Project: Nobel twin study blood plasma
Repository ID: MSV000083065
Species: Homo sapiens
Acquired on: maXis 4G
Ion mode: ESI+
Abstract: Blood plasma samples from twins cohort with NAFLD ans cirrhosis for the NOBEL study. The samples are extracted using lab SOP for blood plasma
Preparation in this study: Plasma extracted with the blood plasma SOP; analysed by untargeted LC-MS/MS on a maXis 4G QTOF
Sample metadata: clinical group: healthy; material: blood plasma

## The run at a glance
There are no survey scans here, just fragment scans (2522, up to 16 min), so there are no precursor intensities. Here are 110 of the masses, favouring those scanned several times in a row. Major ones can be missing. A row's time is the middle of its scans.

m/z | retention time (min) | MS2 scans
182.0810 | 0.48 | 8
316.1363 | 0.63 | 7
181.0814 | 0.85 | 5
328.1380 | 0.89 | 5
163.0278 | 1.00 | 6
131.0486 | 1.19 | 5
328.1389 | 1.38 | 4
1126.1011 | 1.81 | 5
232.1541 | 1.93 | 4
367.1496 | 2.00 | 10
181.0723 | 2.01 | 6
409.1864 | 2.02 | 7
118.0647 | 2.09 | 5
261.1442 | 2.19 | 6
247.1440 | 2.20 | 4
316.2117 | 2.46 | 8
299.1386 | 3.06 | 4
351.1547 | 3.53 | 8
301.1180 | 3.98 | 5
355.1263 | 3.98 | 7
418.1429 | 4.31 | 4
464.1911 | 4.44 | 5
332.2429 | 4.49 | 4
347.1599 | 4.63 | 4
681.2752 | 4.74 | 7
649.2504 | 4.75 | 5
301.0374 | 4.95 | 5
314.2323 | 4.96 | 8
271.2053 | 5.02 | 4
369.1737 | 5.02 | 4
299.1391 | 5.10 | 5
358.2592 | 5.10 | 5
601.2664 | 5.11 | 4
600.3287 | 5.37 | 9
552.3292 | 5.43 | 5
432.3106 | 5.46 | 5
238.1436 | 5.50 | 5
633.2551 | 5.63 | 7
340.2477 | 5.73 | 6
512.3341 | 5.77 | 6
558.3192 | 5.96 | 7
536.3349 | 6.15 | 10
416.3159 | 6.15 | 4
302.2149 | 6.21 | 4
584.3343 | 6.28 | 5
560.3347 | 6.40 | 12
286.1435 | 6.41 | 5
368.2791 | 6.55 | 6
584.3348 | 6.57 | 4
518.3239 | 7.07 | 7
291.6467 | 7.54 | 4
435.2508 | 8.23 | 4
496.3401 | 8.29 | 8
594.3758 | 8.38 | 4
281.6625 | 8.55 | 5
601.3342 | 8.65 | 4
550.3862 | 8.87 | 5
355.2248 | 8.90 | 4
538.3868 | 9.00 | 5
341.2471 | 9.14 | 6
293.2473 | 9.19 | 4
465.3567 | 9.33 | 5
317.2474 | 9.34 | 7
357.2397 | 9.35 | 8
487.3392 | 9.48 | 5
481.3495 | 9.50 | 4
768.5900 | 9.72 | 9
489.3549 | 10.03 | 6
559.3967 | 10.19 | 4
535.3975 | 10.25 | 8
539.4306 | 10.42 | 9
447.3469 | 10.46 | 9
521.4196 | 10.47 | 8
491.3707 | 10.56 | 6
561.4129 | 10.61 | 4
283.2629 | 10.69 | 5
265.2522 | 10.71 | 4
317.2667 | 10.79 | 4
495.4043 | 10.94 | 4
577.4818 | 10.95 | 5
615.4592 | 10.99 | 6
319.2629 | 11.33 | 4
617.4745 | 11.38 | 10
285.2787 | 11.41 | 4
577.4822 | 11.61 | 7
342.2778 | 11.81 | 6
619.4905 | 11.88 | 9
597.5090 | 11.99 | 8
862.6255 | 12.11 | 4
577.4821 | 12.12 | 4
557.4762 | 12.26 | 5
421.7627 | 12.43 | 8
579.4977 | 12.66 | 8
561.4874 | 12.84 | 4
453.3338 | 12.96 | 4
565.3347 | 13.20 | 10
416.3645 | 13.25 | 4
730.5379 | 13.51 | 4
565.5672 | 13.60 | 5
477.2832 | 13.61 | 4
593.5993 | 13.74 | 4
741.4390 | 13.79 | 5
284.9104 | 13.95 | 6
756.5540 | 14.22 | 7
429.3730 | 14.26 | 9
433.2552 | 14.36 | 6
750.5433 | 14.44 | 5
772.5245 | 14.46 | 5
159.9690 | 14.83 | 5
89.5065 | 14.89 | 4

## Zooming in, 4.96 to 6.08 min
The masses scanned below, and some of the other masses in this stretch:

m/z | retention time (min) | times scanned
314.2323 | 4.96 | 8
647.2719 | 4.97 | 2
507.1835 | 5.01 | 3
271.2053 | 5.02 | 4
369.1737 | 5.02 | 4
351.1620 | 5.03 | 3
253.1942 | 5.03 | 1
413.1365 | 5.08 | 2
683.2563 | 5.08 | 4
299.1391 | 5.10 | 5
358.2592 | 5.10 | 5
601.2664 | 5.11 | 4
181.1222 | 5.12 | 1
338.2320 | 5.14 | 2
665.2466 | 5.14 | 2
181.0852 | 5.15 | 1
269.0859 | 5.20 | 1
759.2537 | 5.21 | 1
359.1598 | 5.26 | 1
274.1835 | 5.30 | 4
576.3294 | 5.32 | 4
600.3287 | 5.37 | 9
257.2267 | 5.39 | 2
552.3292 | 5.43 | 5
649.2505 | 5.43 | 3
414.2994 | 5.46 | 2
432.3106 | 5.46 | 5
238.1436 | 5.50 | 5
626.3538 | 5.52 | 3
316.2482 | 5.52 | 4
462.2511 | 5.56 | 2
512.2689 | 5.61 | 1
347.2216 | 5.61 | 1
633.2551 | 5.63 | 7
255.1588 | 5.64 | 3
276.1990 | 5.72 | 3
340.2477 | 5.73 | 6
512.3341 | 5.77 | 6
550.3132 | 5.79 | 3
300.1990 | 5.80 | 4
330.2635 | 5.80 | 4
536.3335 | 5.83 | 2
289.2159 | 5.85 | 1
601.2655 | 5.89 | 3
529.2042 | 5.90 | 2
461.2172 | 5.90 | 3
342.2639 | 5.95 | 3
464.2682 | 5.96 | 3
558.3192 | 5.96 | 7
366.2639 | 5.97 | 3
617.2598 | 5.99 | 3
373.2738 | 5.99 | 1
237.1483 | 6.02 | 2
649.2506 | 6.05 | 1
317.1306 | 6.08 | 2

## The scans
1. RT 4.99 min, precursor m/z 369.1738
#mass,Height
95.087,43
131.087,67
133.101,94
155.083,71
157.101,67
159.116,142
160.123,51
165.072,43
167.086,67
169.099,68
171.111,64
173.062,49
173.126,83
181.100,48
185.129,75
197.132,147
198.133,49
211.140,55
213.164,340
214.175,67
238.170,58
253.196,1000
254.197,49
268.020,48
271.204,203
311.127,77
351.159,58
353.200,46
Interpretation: Best ion formula, uncertain: C19H29O5S+. This scan alone may not settle the call.

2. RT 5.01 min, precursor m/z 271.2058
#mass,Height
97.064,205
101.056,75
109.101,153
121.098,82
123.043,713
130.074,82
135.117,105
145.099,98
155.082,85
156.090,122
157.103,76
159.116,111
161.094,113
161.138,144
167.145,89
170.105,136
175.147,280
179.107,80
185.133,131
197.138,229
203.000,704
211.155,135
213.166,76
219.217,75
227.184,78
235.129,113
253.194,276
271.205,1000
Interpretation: Ion formula C19H27O+; adduct and structure open. This scan alone may not settle the call. Some main peaks are unassigned, so the spectrum may be mixed.

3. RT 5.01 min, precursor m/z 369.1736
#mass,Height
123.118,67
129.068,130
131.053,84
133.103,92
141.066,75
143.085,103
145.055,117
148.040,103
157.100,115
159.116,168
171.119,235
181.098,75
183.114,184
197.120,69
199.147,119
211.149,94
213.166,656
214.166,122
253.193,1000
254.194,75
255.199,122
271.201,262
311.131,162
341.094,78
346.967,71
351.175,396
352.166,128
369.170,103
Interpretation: Peaks explained: 213.166 C13H25S+, 171.119 C10H19S+, 159.116 C12H15+. Best ion formula, uncertain: C19H29O5S+. Some main peaks are unassigned, so the spectrum may be mixed.

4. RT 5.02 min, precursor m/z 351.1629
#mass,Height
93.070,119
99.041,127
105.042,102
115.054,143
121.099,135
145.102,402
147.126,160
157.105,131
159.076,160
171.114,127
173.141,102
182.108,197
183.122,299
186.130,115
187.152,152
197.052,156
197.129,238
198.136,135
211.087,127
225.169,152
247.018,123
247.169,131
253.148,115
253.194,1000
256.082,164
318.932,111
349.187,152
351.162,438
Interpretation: Best ion formula, uncertain: C19H27O4S+. This scan alone may not settle the call.

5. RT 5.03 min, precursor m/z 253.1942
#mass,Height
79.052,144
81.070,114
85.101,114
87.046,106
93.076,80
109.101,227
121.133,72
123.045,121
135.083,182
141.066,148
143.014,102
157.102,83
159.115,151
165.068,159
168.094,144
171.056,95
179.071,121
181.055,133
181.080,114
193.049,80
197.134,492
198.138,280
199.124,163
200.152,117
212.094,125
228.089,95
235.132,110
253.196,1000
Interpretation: Best ion formula, uncertain: C19H25+. Possibly formed in the source.

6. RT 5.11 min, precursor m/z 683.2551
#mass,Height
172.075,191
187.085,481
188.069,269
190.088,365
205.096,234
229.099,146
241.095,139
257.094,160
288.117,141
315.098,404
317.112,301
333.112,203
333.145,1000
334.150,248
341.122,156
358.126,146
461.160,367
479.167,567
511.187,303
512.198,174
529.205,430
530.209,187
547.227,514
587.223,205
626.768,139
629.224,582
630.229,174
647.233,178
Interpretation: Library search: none. No confident formula. Mass differences fit 2 H2O to 647.233, 3 H2O to 629.224.

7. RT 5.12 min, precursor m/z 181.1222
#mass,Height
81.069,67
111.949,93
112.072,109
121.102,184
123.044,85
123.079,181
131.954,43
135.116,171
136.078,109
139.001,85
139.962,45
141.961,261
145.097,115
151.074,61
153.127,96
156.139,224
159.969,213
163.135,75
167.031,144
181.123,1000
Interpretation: Best ion formula, uncertain: C11H17O2+.

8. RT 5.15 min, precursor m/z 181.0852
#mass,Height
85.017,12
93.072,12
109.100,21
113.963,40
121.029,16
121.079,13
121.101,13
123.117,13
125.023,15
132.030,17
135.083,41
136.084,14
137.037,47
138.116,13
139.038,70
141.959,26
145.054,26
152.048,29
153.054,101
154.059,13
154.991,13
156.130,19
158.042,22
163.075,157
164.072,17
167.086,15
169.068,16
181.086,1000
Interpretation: Ion formula C10H13O3+; adduct and structure open.

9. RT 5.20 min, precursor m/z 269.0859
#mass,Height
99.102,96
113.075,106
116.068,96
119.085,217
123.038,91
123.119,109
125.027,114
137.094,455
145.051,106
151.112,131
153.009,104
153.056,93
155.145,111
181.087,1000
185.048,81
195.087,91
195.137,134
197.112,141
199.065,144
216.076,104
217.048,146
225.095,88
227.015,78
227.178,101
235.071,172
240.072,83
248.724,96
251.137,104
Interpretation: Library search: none. No confident formula. Small ions: 145.051 C7H5N4+.

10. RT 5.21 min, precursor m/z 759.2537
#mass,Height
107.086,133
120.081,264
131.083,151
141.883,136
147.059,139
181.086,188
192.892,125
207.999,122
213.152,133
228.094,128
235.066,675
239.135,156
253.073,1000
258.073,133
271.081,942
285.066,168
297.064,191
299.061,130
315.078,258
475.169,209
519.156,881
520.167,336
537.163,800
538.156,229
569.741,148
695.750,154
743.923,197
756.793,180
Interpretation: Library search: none. No confident formula. Small ions: 120.081 C8H10N+, 107.086 C8H11+.

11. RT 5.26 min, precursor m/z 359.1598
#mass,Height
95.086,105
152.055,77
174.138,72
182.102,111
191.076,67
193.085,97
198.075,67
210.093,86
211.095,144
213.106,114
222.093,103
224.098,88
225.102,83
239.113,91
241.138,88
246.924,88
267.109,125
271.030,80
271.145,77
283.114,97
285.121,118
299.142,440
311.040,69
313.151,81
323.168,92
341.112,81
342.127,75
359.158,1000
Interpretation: Best ion formula, uncertain: C19H23N2O5+.

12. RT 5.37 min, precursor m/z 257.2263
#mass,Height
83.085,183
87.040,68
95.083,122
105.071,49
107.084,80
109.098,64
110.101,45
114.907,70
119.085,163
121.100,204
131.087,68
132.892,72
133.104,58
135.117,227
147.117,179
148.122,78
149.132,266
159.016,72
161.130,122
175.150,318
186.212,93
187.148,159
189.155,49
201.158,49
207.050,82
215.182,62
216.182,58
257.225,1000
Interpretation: Best ion formula, uncertain: C19H29+.

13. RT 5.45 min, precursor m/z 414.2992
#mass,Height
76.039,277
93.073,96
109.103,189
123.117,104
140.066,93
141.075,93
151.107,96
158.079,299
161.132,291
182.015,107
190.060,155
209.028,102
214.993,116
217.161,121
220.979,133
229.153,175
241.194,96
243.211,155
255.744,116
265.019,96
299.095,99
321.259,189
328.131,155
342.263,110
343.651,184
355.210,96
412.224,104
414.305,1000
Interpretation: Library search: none. No confident formula. Small ions: 161.132 C12H17+, 151.107 C5H15N2O3+, 76.039 C2H6NO2+.

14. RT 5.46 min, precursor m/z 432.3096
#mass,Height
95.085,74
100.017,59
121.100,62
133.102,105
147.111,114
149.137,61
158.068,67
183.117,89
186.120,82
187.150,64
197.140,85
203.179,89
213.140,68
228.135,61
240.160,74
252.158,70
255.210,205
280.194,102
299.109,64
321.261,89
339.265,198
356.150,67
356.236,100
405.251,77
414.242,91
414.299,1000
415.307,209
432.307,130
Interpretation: Ion formula C26H42NO4+; adduct and structure open.

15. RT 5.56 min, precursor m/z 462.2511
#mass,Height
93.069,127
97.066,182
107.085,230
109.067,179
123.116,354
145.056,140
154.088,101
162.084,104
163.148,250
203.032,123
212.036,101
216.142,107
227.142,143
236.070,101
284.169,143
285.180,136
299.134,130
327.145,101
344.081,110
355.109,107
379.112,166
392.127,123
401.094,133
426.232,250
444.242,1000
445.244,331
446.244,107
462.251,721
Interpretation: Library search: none. No confident formula. Small ions: 163.148 C12H19+, 93.069 C7H9+.

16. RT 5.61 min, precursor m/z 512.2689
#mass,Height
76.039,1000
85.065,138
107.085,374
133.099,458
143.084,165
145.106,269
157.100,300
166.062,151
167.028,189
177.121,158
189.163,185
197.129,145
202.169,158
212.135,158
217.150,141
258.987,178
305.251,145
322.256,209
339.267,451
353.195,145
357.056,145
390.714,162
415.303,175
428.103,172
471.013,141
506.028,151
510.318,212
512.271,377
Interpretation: Best ion formula, uncertain: C26H42NO7S+. This scan alone may not settle the call.

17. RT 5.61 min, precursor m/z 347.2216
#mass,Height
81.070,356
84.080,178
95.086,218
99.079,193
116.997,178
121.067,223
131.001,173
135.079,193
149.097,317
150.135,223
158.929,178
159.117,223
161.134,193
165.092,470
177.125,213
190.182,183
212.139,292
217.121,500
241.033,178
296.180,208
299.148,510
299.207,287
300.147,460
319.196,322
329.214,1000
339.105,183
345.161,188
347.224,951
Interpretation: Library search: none. No confident formula. Small ions: 84.080 C5H10N+, 81.070 C6H9+.

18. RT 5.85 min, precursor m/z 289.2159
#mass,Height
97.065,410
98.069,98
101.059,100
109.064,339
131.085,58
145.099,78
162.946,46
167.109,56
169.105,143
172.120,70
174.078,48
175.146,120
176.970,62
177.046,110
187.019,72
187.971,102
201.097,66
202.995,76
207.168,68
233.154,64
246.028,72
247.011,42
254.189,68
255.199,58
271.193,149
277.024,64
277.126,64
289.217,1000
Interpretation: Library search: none. No confident formula. Small ions: 131.085 C10H11+, 109.064 C7H9O+, 101.059 C5H9O2+, 97.065 C6H9O+.

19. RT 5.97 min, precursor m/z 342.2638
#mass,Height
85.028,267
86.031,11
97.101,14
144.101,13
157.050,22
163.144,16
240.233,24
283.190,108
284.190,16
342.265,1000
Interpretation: Fragment formulas: 283.190 C16H27O4+, 157.050 C7H9O4+, 85.028 C4H5O2+. Fragments are those of a acylcarnitine. Mass fits CAR 12:1, C19H35NO4, as [M+H]+.

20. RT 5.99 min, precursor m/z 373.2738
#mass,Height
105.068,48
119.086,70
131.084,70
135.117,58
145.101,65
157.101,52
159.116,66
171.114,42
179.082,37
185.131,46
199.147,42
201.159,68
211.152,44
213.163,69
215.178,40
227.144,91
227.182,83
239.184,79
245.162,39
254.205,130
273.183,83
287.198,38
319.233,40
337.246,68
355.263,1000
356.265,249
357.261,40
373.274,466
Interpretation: Likely formula C24H36O3 ([M+H]+, ion C24H37O3+).

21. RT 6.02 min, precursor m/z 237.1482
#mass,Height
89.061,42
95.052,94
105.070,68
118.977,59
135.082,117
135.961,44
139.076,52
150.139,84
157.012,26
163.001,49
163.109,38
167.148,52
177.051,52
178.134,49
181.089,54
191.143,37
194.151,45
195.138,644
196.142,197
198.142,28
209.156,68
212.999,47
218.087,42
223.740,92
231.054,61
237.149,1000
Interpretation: Ion formula C14H21O3+; adduct and structure open.

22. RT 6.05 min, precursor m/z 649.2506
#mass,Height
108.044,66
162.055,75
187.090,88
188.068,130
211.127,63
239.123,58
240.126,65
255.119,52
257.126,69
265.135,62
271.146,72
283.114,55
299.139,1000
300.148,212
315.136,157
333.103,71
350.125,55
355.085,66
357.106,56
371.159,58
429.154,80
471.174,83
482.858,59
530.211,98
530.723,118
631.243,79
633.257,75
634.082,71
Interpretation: C29H36F3N8O4S+ fits the precursor's mass; [M+H]+ of C29H35F3N8O4S. Structure not assigned.

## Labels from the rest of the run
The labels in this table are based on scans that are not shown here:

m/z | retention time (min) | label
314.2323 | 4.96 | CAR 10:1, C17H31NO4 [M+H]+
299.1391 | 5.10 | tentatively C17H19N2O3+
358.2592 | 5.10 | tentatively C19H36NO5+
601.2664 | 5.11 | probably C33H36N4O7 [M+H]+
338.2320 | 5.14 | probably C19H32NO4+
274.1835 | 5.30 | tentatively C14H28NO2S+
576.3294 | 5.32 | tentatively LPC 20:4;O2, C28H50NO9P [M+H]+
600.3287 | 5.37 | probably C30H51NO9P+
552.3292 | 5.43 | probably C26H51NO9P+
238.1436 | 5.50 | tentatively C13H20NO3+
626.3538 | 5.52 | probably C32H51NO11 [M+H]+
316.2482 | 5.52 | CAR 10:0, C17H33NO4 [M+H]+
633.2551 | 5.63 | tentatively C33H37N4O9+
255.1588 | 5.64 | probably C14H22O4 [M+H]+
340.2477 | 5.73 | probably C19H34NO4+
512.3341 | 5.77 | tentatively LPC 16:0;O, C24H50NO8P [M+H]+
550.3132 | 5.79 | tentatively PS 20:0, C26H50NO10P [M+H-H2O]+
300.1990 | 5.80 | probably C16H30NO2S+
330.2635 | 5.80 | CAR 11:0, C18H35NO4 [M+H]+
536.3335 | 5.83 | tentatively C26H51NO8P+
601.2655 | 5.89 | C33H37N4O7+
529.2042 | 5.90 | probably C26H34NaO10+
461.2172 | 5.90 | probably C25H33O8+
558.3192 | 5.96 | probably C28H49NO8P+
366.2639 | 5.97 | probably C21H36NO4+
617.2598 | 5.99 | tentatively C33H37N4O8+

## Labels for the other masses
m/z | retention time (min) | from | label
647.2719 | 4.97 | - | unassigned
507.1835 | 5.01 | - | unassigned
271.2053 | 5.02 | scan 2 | probably C19H27O+ (the spectrum may be mixed)
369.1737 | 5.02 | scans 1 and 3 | tentatively C19H29O5S+
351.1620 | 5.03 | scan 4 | tentatively C19H27O4S+
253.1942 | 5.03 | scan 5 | tentatively C19H25+
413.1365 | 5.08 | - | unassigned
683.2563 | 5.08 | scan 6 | unassigned
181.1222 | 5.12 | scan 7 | tentatively C11H17O2+
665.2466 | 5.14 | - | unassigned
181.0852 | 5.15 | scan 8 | C10H13O3+
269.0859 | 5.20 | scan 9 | unassigned
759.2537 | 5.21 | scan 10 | unassigned
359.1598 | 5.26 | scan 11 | tentatively C19H23N2O5+
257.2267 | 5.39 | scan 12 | tentatively C19H29+
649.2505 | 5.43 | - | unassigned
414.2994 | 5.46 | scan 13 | unassigned
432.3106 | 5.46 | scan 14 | C26H42NO4+
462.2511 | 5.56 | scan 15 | unassigned
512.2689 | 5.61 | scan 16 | tentatively C26H42NO7S+
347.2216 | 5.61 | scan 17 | unassigned
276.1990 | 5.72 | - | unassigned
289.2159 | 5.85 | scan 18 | unassigned
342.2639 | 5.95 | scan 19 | CAR 12:1, C19H35NO4 [M+H]+
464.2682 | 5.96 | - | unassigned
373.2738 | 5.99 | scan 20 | probably C24H36O3 [M+H]+
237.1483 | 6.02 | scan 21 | C14H21O3+
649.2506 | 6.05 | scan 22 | probably C29H35F3N8O4S [M+H]+
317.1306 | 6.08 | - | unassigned